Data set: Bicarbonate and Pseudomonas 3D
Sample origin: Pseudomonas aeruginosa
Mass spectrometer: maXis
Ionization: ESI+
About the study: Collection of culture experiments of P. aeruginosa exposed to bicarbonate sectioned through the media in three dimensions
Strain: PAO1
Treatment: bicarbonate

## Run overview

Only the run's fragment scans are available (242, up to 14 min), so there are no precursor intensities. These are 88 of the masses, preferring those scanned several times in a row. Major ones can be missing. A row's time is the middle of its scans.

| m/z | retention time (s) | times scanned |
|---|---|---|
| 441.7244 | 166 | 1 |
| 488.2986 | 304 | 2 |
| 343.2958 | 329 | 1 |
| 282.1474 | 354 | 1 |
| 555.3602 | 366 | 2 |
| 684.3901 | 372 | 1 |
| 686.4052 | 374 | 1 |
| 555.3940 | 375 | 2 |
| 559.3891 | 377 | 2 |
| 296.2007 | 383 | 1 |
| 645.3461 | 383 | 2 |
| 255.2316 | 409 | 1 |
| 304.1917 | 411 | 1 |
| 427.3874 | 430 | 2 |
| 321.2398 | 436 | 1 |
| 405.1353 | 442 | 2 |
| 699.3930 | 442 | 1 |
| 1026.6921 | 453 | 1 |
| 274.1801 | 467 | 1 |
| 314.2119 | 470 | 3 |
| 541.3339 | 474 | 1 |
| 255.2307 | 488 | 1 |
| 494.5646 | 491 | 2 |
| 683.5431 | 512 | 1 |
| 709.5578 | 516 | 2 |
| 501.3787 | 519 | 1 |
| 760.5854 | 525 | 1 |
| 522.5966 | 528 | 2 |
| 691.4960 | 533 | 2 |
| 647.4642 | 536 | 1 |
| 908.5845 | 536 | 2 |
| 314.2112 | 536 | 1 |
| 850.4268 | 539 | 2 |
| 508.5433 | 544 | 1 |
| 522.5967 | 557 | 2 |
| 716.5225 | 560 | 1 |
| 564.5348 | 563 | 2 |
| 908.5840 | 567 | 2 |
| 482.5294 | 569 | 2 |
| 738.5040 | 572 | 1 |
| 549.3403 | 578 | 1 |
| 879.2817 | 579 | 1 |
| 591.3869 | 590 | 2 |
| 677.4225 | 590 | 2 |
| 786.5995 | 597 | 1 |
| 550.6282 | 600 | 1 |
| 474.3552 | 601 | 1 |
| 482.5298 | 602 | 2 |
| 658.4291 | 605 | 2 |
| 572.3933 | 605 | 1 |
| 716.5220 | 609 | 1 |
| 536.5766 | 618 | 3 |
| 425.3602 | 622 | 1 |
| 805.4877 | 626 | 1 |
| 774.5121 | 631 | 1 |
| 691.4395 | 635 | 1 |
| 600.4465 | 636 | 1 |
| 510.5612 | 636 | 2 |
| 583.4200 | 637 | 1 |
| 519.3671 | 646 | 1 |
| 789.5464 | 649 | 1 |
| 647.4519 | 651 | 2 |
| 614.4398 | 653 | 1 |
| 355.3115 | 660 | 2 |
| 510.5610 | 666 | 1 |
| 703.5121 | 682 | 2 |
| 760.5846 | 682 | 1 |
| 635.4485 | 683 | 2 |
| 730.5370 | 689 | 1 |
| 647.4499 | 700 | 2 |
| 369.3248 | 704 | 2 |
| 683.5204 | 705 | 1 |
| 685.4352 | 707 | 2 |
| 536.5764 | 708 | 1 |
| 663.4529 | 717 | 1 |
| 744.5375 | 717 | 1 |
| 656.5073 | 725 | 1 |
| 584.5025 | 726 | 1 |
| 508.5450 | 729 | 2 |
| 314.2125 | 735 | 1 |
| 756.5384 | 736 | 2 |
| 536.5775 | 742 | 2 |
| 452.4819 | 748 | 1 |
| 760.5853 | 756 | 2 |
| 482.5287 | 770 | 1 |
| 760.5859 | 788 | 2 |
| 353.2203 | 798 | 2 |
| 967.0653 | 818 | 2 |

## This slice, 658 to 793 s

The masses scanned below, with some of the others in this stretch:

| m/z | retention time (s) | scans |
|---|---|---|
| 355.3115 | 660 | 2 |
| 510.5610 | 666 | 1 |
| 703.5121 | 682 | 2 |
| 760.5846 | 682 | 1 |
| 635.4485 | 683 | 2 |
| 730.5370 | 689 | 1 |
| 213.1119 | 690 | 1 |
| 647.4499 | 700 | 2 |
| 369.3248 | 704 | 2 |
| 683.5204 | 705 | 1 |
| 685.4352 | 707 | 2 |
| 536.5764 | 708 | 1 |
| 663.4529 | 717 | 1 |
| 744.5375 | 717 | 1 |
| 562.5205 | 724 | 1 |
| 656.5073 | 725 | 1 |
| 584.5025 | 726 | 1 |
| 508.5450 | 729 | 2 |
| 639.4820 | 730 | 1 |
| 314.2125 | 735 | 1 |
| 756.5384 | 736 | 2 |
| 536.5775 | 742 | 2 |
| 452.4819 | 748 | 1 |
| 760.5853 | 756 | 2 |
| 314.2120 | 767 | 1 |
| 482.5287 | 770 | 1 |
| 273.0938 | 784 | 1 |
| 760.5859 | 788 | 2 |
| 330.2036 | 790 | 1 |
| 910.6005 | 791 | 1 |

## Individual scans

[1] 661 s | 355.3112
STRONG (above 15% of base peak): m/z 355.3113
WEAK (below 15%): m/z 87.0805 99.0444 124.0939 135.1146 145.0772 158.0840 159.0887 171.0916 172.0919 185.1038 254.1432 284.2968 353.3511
Not annotated.

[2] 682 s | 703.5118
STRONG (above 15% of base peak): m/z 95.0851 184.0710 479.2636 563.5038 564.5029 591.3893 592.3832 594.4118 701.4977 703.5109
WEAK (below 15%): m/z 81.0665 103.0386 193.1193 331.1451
Small ions: 103.0386 C4H7O3+, 95.0851 C7H11+.

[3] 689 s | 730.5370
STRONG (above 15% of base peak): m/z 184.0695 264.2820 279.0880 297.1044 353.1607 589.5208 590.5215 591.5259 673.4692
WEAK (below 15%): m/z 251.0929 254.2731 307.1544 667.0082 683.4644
Ion formula probably C40H77NO8P+. Likely class: Glycerophospholipids.
Annotated peaks:
- 307.1544 C17H23O5+
- 589.5208 C38H69O4+
- 673.4692 C36H68NO8P+•

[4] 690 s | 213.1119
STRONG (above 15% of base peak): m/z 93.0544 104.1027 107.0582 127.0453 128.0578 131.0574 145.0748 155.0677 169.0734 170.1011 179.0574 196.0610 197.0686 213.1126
Small ions: 93.0544 C3H9O3+.

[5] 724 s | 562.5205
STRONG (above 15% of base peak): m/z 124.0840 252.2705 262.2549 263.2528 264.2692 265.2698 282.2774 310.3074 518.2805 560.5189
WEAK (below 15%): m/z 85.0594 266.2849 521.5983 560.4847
Cer 36:3;O2, C36H67NO3, [M+H]+; ceramide by its class-specific fragments.
Annotated peaks:
- 264.2692 C18H34N+
- 266.2849 C18H36N+
- 282.2774 C18H36NO+

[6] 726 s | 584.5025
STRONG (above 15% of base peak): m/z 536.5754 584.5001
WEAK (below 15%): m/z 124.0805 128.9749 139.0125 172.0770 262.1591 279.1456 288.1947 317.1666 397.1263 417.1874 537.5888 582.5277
Elutes with scan 5, and together they fit one molecule, C36H67NO3, as [M+H]+ there and [M+Na]+ here. The ion is then C36H67NNaO3+.

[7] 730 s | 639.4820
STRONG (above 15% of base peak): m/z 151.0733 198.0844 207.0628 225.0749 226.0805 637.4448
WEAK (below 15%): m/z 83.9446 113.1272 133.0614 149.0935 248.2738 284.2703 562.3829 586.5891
Ion formula probably C37H67O8+. This ion alone may not settle the call. Some main peaks are unassigned, so the spectrum may be mixed.

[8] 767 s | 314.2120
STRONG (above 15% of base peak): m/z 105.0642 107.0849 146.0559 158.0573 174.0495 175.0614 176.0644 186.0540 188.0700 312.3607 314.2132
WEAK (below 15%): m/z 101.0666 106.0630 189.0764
Ion C20H28NO2+, likely [M+H]+ of C20H27NO2; structure open. Some main peaks are unassigned, so the spectrum may be mixed.

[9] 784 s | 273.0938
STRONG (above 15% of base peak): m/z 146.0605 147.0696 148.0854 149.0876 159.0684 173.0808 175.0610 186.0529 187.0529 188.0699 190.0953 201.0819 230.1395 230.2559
Unassigned.

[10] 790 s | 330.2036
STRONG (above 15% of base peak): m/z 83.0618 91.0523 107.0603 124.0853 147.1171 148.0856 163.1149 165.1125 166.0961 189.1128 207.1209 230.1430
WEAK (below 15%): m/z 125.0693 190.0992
Small ions: 147.1171 C11H15+.

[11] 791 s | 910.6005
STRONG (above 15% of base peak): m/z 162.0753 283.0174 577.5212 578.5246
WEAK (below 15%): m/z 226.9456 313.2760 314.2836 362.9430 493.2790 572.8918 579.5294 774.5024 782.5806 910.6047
Ion C46H89NO14P+, likely [M+H]+ of C46H88NO14P; structure open.
Annotated peaks:
- 162.0753 C6H12NO4+
- 314.2836 C22H36N+
- 577.5212 C37H69O4+
- 910.6047 C46H89NO14P+ (precursor)
Candidates for C46H88NO14P [M+H]+, with the chance of each:
- 29% CCCCCCC=CCCCCCCCCCC(=O)OCC(COP(=O)(O)OCC(CO)OC1OC(CO)C(O)C(O)C1N)OC(=O)CCCCCCCCCCCCCCC
- 71% something else

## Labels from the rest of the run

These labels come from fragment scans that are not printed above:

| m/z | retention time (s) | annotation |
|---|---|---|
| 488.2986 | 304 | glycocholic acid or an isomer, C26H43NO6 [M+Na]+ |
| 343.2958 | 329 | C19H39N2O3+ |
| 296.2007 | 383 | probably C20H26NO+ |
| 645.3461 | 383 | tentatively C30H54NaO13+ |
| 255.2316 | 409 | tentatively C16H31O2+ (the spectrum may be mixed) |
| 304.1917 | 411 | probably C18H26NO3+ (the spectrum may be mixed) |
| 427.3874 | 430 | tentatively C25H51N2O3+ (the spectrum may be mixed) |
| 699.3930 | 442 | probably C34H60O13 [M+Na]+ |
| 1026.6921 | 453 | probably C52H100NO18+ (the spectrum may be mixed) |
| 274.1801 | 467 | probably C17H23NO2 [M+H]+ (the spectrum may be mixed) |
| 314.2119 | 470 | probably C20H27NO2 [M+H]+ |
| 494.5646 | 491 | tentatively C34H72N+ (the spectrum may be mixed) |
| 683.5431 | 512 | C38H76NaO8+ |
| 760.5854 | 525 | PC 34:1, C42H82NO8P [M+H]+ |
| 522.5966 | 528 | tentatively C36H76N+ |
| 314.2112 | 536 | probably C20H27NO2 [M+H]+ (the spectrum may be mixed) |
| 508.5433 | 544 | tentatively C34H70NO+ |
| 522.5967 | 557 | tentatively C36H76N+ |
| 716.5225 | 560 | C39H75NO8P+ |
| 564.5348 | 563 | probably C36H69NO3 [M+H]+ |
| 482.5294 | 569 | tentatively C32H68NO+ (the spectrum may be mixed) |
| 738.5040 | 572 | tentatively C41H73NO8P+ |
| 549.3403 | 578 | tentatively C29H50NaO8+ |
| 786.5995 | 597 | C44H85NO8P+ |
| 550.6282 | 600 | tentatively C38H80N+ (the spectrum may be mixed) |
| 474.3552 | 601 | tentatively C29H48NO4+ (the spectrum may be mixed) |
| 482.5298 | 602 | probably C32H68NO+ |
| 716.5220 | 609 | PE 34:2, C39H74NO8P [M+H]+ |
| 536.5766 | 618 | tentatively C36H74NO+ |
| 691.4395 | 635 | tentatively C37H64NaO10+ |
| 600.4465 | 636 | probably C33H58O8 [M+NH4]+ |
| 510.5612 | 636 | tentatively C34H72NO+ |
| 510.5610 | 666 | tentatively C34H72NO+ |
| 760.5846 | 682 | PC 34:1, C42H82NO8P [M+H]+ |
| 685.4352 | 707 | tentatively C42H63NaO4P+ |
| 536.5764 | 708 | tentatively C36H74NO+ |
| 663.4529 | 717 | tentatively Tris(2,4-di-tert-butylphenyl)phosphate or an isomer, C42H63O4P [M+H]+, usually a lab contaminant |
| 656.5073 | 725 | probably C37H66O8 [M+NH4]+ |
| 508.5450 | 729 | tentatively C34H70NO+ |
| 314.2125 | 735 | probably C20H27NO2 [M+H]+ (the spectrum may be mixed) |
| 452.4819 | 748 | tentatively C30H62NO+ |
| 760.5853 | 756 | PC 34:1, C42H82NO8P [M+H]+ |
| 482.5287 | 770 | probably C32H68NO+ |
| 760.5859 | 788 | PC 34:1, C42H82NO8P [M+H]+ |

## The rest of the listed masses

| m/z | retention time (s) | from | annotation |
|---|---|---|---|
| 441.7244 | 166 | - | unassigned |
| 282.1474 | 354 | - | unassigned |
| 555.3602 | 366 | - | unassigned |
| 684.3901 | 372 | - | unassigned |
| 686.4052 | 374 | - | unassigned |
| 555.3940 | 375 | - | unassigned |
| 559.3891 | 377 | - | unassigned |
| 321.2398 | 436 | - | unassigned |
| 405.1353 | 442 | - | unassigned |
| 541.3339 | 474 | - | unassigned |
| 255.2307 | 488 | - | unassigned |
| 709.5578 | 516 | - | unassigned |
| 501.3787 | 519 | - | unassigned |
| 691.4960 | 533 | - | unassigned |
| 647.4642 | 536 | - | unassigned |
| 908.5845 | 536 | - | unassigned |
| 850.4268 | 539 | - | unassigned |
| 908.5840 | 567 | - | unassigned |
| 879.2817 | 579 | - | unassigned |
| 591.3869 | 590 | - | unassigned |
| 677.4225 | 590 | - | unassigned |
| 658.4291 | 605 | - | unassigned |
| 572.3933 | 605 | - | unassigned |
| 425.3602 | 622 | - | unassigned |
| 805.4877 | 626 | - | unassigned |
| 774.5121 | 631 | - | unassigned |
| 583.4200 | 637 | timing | probably [M+H]+ of the molecule that gives 600.4465 (C33H58O8) |
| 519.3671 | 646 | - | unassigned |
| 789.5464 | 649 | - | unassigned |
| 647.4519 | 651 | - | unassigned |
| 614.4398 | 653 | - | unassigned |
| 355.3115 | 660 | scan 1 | unassigned |
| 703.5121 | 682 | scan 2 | unassigned |
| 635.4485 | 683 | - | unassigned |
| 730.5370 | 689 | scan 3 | tentatively C40H77NO8P+ |
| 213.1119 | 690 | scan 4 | unassigned |
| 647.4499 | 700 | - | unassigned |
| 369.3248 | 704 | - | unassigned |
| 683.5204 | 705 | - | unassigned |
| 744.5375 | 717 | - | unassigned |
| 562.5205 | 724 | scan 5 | Cer 36:3;O2, C36H67NO3 [M+H]+ |
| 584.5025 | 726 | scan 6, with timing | probably [M+Na]+ of the molecule that gives 562.5205 (Cer 36:3;O2) |
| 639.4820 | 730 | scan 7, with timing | probably [M+H]+ of the molecule that gives 656.5073 (C37H66O8) |
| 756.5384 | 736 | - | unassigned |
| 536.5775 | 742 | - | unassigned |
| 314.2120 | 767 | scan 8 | probably C20H27NO2 [M+H]+ (the spectrum may be mixed) |
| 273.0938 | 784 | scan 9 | unassigned |
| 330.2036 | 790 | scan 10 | unassigned |
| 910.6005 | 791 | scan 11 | probably C46H88NO14P [M+H]+ |
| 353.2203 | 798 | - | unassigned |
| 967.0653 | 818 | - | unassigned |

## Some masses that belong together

- At 636 s, 2 masses probably come from one molecule, C33H58O8: 600.4465 [M+NH4]+ and 583.4200 [M+H]+.
- At 724 s, 2 masses probably come from one molecule, Cer 36:3;O2 (C36H67NO3): 562.5205 [M+H]+ and 584.5025 [M+Na]+.
- At 725 s, 2 masses probably come from one molecule, C37H66O8: 656.5073 [M+NH4]+ and 639.4820 [M+H]+.